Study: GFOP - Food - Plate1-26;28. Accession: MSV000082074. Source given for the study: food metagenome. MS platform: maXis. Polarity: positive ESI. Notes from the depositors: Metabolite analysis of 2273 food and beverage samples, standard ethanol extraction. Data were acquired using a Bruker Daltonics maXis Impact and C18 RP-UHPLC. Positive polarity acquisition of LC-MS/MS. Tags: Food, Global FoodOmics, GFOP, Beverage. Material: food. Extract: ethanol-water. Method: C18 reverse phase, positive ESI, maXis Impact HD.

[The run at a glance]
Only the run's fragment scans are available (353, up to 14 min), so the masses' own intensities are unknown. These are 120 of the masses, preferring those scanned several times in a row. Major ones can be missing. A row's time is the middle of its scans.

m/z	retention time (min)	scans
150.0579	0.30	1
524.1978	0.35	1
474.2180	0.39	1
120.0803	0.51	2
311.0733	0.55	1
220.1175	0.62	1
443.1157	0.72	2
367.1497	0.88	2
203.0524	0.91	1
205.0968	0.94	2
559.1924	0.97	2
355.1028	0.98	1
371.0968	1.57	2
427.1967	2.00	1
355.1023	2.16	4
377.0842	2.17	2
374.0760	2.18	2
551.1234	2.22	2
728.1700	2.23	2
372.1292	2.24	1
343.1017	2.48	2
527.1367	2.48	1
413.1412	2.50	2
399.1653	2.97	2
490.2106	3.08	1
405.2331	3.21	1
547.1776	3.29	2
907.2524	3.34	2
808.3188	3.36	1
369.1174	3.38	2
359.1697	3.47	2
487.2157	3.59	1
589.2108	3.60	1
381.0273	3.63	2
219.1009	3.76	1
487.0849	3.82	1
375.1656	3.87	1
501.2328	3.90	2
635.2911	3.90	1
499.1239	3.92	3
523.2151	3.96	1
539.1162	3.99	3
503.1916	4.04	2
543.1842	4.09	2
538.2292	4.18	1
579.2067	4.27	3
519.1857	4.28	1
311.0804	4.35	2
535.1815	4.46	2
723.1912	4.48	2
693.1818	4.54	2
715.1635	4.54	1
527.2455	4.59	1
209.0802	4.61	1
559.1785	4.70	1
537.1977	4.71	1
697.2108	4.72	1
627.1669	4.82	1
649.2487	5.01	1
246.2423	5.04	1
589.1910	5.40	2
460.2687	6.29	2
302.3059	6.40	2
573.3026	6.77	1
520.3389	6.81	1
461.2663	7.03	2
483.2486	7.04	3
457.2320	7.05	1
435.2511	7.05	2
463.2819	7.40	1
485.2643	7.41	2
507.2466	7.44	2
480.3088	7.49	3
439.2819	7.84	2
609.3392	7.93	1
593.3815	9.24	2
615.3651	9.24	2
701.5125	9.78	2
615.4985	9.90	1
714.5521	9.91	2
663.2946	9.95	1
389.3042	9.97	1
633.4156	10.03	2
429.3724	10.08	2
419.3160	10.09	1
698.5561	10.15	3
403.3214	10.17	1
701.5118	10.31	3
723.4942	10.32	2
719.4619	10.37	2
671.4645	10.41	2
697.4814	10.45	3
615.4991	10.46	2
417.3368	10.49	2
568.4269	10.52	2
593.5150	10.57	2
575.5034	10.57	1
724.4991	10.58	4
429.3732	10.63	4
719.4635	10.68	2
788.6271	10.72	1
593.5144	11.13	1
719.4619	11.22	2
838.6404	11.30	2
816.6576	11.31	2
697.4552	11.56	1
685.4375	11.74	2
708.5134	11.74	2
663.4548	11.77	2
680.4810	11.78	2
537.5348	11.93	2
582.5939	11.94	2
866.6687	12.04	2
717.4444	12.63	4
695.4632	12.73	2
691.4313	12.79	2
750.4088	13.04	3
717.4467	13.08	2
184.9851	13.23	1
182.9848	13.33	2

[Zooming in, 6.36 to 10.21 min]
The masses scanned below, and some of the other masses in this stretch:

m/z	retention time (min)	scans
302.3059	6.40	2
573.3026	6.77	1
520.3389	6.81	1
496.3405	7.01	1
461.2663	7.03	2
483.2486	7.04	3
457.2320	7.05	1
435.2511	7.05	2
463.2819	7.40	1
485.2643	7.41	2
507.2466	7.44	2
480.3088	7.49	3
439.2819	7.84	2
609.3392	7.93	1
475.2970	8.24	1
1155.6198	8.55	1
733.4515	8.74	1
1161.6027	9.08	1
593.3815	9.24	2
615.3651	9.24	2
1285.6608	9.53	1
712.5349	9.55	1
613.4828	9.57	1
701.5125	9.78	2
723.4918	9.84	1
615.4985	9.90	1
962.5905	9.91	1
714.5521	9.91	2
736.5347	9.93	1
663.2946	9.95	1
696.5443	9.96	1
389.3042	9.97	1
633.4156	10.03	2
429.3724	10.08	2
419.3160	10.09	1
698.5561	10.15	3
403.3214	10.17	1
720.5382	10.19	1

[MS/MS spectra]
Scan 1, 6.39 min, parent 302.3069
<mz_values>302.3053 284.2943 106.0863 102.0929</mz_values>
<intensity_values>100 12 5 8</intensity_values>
The ion is C18H40NO2+.
Annotated peaks: 284.2943 = C18H38NO+ (loss of H2O) | 302.3053 = C18H40NO2+ (precursor)

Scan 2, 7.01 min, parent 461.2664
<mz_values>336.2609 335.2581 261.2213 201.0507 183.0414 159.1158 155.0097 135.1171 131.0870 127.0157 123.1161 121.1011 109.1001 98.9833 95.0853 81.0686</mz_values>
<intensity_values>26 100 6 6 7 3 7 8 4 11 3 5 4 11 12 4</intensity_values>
Ion C23H42O7P+, likely [M+H]+ of C23H41O7P; structure open.
Candidates for C23H41O7P [M+H]+, with the chance of each: CCC=CCC=CCC=CCCCCCCCC(=O)OCC(O)COP(=O)(O)OCC (0.44) | CCC=CCC=CCC=CCCCCCCCC(=O)OC(CO)COP(=O)(O)OCC (in silico) (0.04) | other (0.52)
Annotated peaks: 95.0853 = C7H11+ | 98.9833 = H4O4P+ | 109.1001 = C8H13+ | 121.1011 = C9H13+ | 127.0157 = C2H8O4P+ | 135.1171 = C10H15+ | 155.0097 = C3H8O5P+ | 183.0414 = C5H12O5P+ | 201.0507 = C5H14O6P+ | 261.2213 = C18H29O+ | 335.2581 = C21H35O3+

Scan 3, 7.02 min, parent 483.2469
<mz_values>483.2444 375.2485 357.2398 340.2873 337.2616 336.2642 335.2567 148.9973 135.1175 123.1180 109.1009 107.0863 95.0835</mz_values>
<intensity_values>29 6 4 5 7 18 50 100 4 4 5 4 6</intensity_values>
Comes out with scan 2, and together they fit one molecule, C23H41O7P, as [M+H]+ there and [M+Na]+ here. So this ion is probably C23H41NaO7P+.
Candidates for C23H41O7P [M+Na]+, with the chance of each: CCC=CCC=CCC=CCCCCCCCC(=O)OCC(O)COP(=O)(O)OCC (0.43) | CCC=CCC=CCC=CCCCCCCCC(=O)OC(CO)COP(=O)(O)OCC (in silico) (0.03) | other (0.54)
Annotated peaks: 109.1009 = C8H13+ | 135.1175 = C10H15+ | 148.9973 = C2H7NaO4P+ | 375.2485 = C21H36NaO4+ | 483.2444 = C23H41NaO7P+ (precursor)

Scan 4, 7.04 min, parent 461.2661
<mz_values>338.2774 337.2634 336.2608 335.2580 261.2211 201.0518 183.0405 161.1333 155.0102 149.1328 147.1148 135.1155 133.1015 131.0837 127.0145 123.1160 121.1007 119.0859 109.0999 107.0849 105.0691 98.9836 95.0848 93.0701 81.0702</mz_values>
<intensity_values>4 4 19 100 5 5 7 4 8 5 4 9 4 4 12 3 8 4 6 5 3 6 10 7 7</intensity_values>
Ion C23H42O7P+, likely [M+H]+ of C23H41O7P; structure open.
Candidates for C23H41O7P [M+H]+, with the chance of each: CCC=CCC=CCC=CCCCCCCCC(=O)OCC(O)COP(=O)(O)OCC (0.44) | CCC=CCC=CCC=CCCCCCCCC(=O)OC(CO)COP(=O)(O)OCC (in silico) (0.04) | other (0.52)
Annotated peaks: 81.0702 = C6H9+ | 93.0701 = C7H9+ | 95.0848 = C7H11+ | 98.9836 = H4O4P+ | 107.0849 = C8H11+ | 109.0999 = C8H13+ | 121.1007 = C9H13+ | 127.0145 = C2H8O4P+ | 133.1015 = C10H13+ | 135.1155 = C10H15+ | 149.1328 = C11H17+ | 155.0102 = C3H8O5P+ | 183.0405 = C5H12O5P+ | 201.0518 = C5H14O6P+ | 261.2211 = C18H29O+ | 335.2580 = C21H35O3+

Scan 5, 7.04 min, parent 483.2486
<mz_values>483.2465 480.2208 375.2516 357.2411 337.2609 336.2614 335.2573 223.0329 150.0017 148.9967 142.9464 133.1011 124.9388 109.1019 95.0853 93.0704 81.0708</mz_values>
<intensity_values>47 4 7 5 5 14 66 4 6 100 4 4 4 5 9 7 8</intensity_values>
Elutes with scan 2, and the two masses fit one molecule, C23H41O7P, as [M+H]+ there and [M+Na]+ here. That would make the ion C23H41NaO7P+.
Candidates for C23H41O7P [M+Na]+, with the chance of each: CCC=CCC=CCC=CCCCCCCCC(=O)OCC(O)COP(=O)(O)OCC (0.43) | CCC=CCC=CCC=CCCCCCCCC(=O)OC(CO)COP(=O)(O)OCC (in silico) (0.03) | other (0.54)
Annotated peaks: 81.0708 = C6H9+ | 93.0704 = C7H9+ | 95.0853 = C7H11+ | 109.1019 = C8H13+ | 133.1011 = C10H13+ | 148.9967 = C2H7NaO4P+ | 223.0329 = C5H13NaO6P+ | 335.2573 = C21H35O3+ | 483.2465 = C23H41NaO7P+ (precursor)

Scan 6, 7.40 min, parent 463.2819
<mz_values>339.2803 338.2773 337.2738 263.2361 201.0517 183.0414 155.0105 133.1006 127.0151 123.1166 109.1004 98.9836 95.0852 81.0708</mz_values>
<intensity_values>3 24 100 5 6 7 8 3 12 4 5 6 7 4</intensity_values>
Tentatively CCCCCC=CCC=CCCCCCCCC(=O)OCC(O)COP(=O)(O)OCC or a related isomer (C23H43O7P, [M+H]+). Class: Glycerophospholipids.
Candidates for C23H43O7P [M+H]+, with the chance of each: CCCCCC=CCC=CCCCCCCCC(=O)OCC(O)COP(=O)(O)OCC (0.41) | CCCCCC=CCC=CCCCCCCCC(=O)OC(CO)COP(=O)(O)OCC (in silico) (0.05) | other (0.54)
Annotated peaks: 81.0708 = C6H9+ | 95.0852 = C7H11+ | 98.9836 = H4O4P+ | 109.1004 = C8H13+ | 123.1166 = C9H15+ | 127.0151 = C2H8O4P+ | 155.0105 = C3H8O5P+ | 183.0414 = C5H12O5P+ | 201.0517 = C5H14O6P+ | 263.2361 = C18H31O+ | 337.2738 = C21H37O3+

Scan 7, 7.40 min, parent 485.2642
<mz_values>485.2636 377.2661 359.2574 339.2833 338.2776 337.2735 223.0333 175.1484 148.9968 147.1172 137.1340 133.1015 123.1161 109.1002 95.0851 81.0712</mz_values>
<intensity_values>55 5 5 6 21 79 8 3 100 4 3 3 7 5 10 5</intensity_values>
Comes out with scan 6, and the two masses fit one molecule, C23H43O7P, as [M+H]+ there and [M+Na]+ here. Tentatively CCCCCC=CCC=CCCCCCCCC(=O)OCC(O)COP(=O)(O)OCC or a related isomer (C23H43O7P, [M+Na]+). Class: Glycerophospholipids.
Candidates for C23H43O7P [M+Na]+, with the chance of each: CCCCCC=CCC=CCCCCCCCC(=O)OCC(O)COP(=O)(O)OCC (0.35) | CCCCCC=CCC=CCCCCCCCC(=O)OCC(O)COP(=O)(OC)OC (in silico) (0.07) | other (0.58)
Annotated peaks: 95.0851 = C7H11+ | 109.1002 = C8H13+ | 123.1161 = C9H15+ | 148.9968 = C2H7NaO4P+ | 223.0333 = C5H13NaO6P+ | 337.2735 = C21H37O3+ | 485.2636 = C23H43NaO7P+ (precursor)

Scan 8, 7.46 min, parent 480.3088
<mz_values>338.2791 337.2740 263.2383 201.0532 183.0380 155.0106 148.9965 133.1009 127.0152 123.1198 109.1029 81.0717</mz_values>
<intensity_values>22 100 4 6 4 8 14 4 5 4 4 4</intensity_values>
Ion C23H47NO7P+, likely [M+NH4]+ of C23H43O7P; structure open. Class: Glycerophospholipids.
Candidates for C23H43O7P [M+NH4]+, with the chance of each: CCCCCC=CCC=CCCCCCCCC(=O)OCC(O)COP(=O)(O)OCC (0.45) | CCCCCC=CCC=CCCCCCCCC(=O)OCC(O)COP(=O)(OC)OC (in silico) (0.06) | other (0.49)
Annotated peaks: 127.0152 = C2H8O4P+ | 155.0106 = C3H8O5P+ | 201.0532 = C12H9O3+ | 337.2740 = C21H37O3+

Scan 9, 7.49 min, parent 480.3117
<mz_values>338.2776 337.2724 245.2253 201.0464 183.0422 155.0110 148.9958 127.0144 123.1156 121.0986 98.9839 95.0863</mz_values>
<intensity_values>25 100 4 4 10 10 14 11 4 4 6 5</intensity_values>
Ion C23H47NO7P+, likely [M+NH4]+ of C23H43O7P; structure open.
Candidates for C23H43O7P [M+NH4]+, with the chance of each: CCCCCC=CCC=CCCCCCCCC(=O)OCC(O)COP(=O)(O)OCC (0.45) | CCCCCC=CCC=CCCCCCCCC(=O)OCC(O)COP(=O)(OC)OC (in silico) (0.06) | other (0.49)
Annotated peaks: 95.0863 = C7H11+ | 98.9839 = H4O4P+ | 123.1156 = C9H15+ | 127.0144 = C2H8O4P+ | 337.2724 = C21H37O3+

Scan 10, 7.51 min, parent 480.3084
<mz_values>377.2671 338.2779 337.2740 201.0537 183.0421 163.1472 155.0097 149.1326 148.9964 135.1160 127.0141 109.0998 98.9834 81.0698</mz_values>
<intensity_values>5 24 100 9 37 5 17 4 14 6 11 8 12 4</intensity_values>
Ion C23H47NO7P+, likely [M+NH4]+ of C23H43O7P; structure open. Class: Glycerophospholipids.
Candidates for C23H43O7P [M+NH4]+, with the chance of each: CCCCCC=CCC=CCCCCCCCC(=O)OCC(O)COP(=O)(O)OCC (0.45) | CCCCCC=CCC=CCCCCCCCC(=O)OCC(O)COP(=O)(OC)OC (in silico) (0.06) | other (0.49)
Annotated peaks: 81.0698 = C6H9+ | 98.9834 = H4O4P+ | 109.0998 = C8H13+ | 127.0141 = C2H8O4P+ | 135.1160 = C10H15+ | 155.0097 = C3H8O5P+ | 163.1472 = C12H19+ | 201.0537 = C12H9O3+ | 337.2740 = C21H37O3+ | 377.2671 = C23H37O4+

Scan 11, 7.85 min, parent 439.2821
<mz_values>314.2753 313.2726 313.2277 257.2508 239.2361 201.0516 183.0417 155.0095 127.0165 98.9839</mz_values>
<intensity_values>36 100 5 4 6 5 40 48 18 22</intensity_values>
Tentatively CCCCCCCCCCCCCCCC(=O)OCC(O)COP(=O)(O)OCC or a related isomer (C21H43O7P, [M+H]+).
Annotated peaks: 98.9839 = H4O4P+ | 155.0095 = C3H8O5P+ | 183.0417 = C5H12O5P+ | 201.0516 = C5H14O6P+ | 239.2361 = C16H31O+ | 313.2726 = C19H37O3+

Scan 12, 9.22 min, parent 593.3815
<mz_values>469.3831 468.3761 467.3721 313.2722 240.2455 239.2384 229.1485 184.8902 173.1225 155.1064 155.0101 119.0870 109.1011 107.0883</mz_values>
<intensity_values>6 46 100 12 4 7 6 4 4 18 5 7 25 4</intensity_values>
Ion C30H58O9P+, likely [M+H]+ of C30H57O9P; structure open.
Candidates for C30H57O9P [M+H]+, with the chance of each: CCCCCCCCCCCCCCCC(=O)OCC(COP(=O)(O)OCC)OC(=O)CCCCCCCC=O (in silico) (0.20) | other (0.80)
Annotated peaks: 109.1011 = C8H13+ | 155.0101 = C3H8O5P+ | 155.1064 = C9H15O2+ | 313.2722 = C19H37O3+ | 467.3721 = C28H51O5+

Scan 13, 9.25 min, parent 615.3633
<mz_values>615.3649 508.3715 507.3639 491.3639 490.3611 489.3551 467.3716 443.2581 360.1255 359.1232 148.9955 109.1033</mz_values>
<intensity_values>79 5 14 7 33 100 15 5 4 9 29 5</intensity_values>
Elutes with scan 12, and together they fit one molecule, C30H57O9P, as [M+H]+ there and [M+Na]+ here. The ion is then C30H57NaO9P+.
Candidates for C30H57O9P [M+Na]+, with the chance of each: CCCCCCCCCCCCCCCC(=O)OCC(COP(=O)(O)OCC)OC(=O)CCCCCCCC=O (in silico) (0.20) | other (0.80)
Annotated peaks: 359.1232 = C14H25NaO7P+ | 489.3551 = C28H50NaO5+ | 615.3649 = C30H57NaO9P+ (precursor)

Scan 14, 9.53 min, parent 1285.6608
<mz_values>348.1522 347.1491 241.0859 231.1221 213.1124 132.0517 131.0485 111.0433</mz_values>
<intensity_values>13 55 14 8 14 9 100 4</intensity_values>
Ion formula probably C64H101O26+.
Annotated peaks: 131.0485 = C9H7O+ | 213.1124 = C11H17O4+ | 231.1221 = C11H19O5+ | 241.0859 = C15H13O3+ | 347.1491 = C19H23O6+

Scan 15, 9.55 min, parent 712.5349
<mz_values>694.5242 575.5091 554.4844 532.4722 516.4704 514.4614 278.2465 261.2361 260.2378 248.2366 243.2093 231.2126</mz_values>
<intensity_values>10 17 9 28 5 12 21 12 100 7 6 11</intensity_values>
A weak lead: HexCer 34:3;O3, C40H73NO9, [M+H]+.
Annotated peaks: 243.2093 = C18H27+ | 248.2366 = C17H30N+ | 260.2378 = C18H30N+ | 278.2465 = C18H32NO+ | 514.4614 = C34H60NO2+ | 532.4722 = C34H62NO3+ | 694.5242 = C40H72NO8+ (loss of H2O)

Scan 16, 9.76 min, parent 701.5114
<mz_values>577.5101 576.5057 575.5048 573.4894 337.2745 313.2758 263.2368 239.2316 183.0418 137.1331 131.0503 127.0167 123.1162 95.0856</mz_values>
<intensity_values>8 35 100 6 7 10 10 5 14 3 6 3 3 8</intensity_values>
Tentatively 1-palmitoyl-2-linoleoyl-glycero-3-phosphoethanol, CCCCCC=CCC=CCCCCCCCC(=O)OC(COC(=O)CCCCCCCCCCCCCCC)COP(=O)(O)OCC or a related isomer (C39H73O8P, [M+H]+). Class: Glycerophospholipids.
Annotated peaks: 95.0856 = C7H11+ | 183.0418 = C5H12O5P+ | 263.2368 = C18H31O+ | 337.2745 = C21H37O3+ | 573.4894 = C37H65O4+ | 575.5048 = C37H67O4+

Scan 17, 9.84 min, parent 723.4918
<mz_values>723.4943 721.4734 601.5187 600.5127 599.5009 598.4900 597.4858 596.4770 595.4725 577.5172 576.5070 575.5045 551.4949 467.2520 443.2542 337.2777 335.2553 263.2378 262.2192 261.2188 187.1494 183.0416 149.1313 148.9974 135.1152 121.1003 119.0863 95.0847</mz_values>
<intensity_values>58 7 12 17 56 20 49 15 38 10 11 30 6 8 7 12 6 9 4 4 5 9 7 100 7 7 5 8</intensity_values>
Elutes with scan 16, and the two masses fit one molecule, C39H73O8P, as [M+H]+ there and [M+Na]+ here. From this scan alone: Ion C41H72O8P+, likely [M+H]+ of C41H71O8P; structure open. A better scan would help confirm this.
Annotated peaks: 95.0847 = C7H11+ | 119.0863 = C9H11+ | 121.1003 = C9H13+ | 135.1152 = C10H15+ | 149.1313 = C11H17+ | 183.0416 = C5H12O5P+ | 261.2188 = C18H29O+ | 263.2378 = C18H31O+ | 335.2553 = C21H35O3+ | 443.2542 = C23H40O6P+ | 467.2520 = C25H40O6P+ | 575.5045 = C37H67O4+ | 577.5172 = C37H69O4+ | 595.4725 = C39H63O4+ | 599.5009 = C39H67O4+ | 600.5127 = C39H68O4+• | 601.5187 = C39H69O4+ | 723.4943 = C41H72O8P+ (precursor)

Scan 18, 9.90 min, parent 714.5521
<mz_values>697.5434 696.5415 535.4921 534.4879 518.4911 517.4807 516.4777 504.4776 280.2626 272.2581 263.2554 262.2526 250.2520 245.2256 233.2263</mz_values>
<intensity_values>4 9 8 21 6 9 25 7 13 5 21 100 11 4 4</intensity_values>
A weak lead: HexCer 34:2;O3, C40H75NO9, [M+H]+.
Annotated peaks: 233.2263 = C17H29+ | 245.2256 = C18H29+ | 250.2520 = C17H32N+ | 262.2526 = C18H32N+ | 272.2581 = C16H34NO2+ | 280.2626 = C18H34NO+ | 504.4776 = C33H62NO2+ | 516.4777 = C34H62NO2+ | 518.4911 = C34H64NO2+ | 534.4879 = C34H64NO3+ | 696.5415 = C40H74NO8+ (loss of H2O)

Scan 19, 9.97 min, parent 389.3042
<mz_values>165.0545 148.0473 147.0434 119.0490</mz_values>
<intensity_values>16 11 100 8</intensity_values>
Tentatively Hexadecyl 3-(4-hydroxyphenyl)prop-2-enoate, CCCCCCCCCCCCCCCCOC(=O)C=Cc1ccc(O)cc1 or a related isomer (C25H40O3, [M+H]+).
Annotated peaks: 119.0490 = C8H7O+ | 147.0434 = C9H7O2+ | 165.0545 = C9H9O3+

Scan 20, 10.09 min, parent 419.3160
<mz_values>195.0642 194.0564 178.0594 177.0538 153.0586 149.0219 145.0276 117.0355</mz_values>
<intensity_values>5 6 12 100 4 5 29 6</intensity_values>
Ion C26H43O4+, likely [M+H]+ of C26H42O4; structure open.
Annotated peaks: 145.0276 = C9H5O2+ | 149.0219 = C8H5O3+ | 177.0538 = C10H9O3+ | 195.0642 = C10H11O4+

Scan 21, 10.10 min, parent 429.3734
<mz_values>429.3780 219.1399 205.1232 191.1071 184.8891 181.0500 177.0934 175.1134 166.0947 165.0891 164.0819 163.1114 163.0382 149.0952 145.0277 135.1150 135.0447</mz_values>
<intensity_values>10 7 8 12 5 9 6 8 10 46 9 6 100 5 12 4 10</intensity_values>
The ion is C29H49O2+. A better scan would help confirm this. Much of the strong signal is not assigned to this ion.

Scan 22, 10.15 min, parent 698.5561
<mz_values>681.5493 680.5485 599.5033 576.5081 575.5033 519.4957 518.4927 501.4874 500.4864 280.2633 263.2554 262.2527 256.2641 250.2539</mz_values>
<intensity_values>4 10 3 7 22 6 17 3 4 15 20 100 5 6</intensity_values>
A weak lead: HexCer 34:2;O2, C40H75NO8, [M+H]+.
Annotated peaks: 250.2539 = C17H32N+ | 256.2641 = C16H34NO+ | 262.2527 = C18H32N+ | 280.2633 = C18H34NO+ | 518.4927 = C34H64NO2+ | 575.5033 = C37H67O4+ | 680.5485 = C40H74NO7+ (loss of H2O)

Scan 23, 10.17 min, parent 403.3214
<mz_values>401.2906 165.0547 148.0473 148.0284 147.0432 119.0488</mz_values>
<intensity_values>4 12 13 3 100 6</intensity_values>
Ion C26H43O3+, likely [M+H]+ of C26H42O3; structure open.
Candidates for C26H42O3 [M+H]+, with the chance of each: CCCCCCCCCCCCCCCCCOC(=O)C=Cc1ccc(O)cc1 (in silico) (0.17) | 3-(4-heptadecan-9-yloxyphenyl)prop-2-enoic acid, CCCCCCCCC(CCCCCCCC)Oc1ccc(C=CC(=O)O)cc1 (0.07) | 3-[4-(3-hexylundecoxy)phenyl]prop-2-enoic acid, CCCCCCCCC(CCCCCC)CCOc1ccc(C=CC(=O)O)cc1 (0.03) | other (0.73)
Annotated peaks: 119.0488 = C8H7O+ | 147.0432 = C9H7O2+ | 165.0547 = C9H9O3+

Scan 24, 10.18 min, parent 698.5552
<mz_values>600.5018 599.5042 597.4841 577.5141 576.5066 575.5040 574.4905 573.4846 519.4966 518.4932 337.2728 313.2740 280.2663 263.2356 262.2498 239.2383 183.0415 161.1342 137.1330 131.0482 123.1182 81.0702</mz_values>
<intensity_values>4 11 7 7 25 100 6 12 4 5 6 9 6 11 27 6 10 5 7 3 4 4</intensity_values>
The ion is C40H76NO8+.
Annotated peaks: 81.0702 = C6H9+ | 137.1330 = C10H17+ | 263.2356 = C18H31O+ | 313.2740 = C19H37O3+ | 337.2728 = C21H37O3+ | 518.4932 = C34H64NO2+ | 573.4846 = C37H65O4+ | 575.5040 = C37H67O4+ | 577.5141 = C37H69O4+ | 597.4841 = C39H65O4+ | 599.5042 = C39H67O4+

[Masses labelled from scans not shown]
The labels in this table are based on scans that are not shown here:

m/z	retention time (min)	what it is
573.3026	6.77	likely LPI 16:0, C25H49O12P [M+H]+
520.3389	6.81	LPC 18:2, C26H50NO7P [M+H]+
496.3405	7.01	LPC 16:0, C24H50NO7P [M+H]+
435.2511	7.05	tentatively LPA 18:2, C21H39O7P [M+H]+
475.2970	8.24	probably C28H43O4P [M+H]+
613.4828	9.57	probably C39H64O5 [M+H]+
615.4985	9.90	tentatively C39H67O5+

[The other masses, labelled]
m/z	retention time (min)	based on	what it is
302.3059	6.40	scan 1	C18H40NO2+
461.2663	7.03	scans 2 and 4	probably C23H41O7P [M+H]+
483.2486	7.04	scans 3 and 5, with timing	probably [M+Na]+ of the molecule that gives 461.2663 (C23H41O7P)
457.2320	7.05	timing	probably [M+Na]+ of the molecule that gives 435.2511 (tentatively LPA 18:2)
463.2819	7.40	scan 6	tentatively CCCCCC=CCC=CCCCCCCCC(=O)OCC(O)COP(=O)(O)OCC or an isomer, C23H43O7P [M+H]+
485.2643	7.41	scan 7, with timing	probably [M+Na]+ of the molecule that gives 463.2819 (tentatively CCCCCC=CCC=CCCCCCCCC(=O)OCC(O)COP(=O)(O)OCC or an isomer)
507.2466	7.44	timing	probably [M+2Na-H]+ of the molecule that gives 463.2819 (tentatively CCCCCC=CCC=CCCCCCCCC(=O)OCC(O)COP(=O)(O)OCC or an isomer)
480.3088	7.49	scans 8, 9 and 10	probably C23H43O7P [M+NH4]+
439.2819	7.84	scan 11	tentatively CCCCCCCCCCCCCCCC(=O)OCC(O)COP(=O)(O)OCC or an isomer, C21H43O7P [M+H]+
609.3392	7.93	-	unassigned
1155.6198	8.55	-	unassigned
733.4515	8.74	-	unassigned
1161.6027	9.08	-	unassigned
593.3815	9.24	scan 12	probably C30H57O9P [M+H]+
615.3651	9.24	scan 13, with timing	probably [M+Na]+ of the molecule that gives 593.3815 (C30H57O9P)
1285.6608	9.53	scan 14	tentatively C64H101O26+
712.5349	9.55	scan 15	tentatively HexCer 34:3;O3, C40H73NO9 [M+H]+
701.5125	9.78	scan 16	tentatively 1-palmitoyl-2-linoleoyl-glycero-3-phosphoethanol or an isomer, C39H73O8P [M+H]+
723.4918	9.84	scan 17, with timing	probably C41H71O8P [M+H]+, though it may just be [M+Na]+ of the molecule that gives 701.5125 (C39H73O8P)
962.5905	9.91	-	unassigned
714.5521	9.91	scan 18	tentatively HexCer 34:2;O3, C40H75NO9 [M+H]+
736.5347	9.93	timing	probably [M+Na]+ of the molecule that gives 714.5521 (tentatively HexCer 34:2;O3)
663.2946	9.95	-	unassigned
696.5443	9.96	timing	probably [M+H-H2O]+ of the molecule that gives 714.5521 (tentatively HexCer 34:2;O3)
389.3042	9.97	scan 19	tentatively Hexadecyl 3-(4-hydroxyphenyl)prop-2-enoate or an isomer, C25H40O3 [M+H]+
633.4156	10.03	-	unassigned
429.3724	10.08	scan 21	probably C29H49O2+ (the spectrum may be mixed)
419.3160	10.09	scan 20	probably C26H42O4 [M+H]+
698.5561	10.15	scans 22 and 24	tentatively HexCer 34:2;O2, C40H75NO8 [M+H]+
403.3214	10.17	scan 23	probably C26H42O3 [M+H]+
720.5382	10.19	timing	probably [M+Na]+ of the molecule that gives 698.5561 (tentatively HexCer 34:2;O2)

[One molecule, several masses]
- At 7.03 min, 2 masses probably come from one molecule, C23H41O7P: 461.2663 [M+H]+ and 483.2486 [M+Na]+.
- At 7.05 min, 2 masses probably come from one molecule, tentatively LPA 18:2 (C21H39O7P): 435.2511 [M+H]+ and 457.2320 [M+Na]+.
- At 7.40 min, 3 masses probably come from one molecule, tentatively CCCCCC=CCC=CCCCCCCCC(=O)OCC(O)COP(=O)(O)OCC or an isomer (C23H43O7P): 463.2819 [M+H]+, 485.2643 [M+Na]+ and 507.2466 [M+2Na-H]+.
- At 9.24 min, 2 masses probably come from one molecule, C30H57O9P: 593.3815 [M+H]+ and 615.3651 [M+Na]+.
- At 9.91 min, 3 masses probably come from one molecule, tentatively HexCer 34:2;O3 (C40H75NO9): 714.5521 [M+H]+, 736.5347 [M+Na]+ and 696.5443 [M+H-H2O]+.
- At 10.15 min, 2 masses probably come from one molecule, tentatively HexCer 34:2;O2 (C40H75NO8): 698.5561 [M+H]+ and 720.5382 [M+Na]+.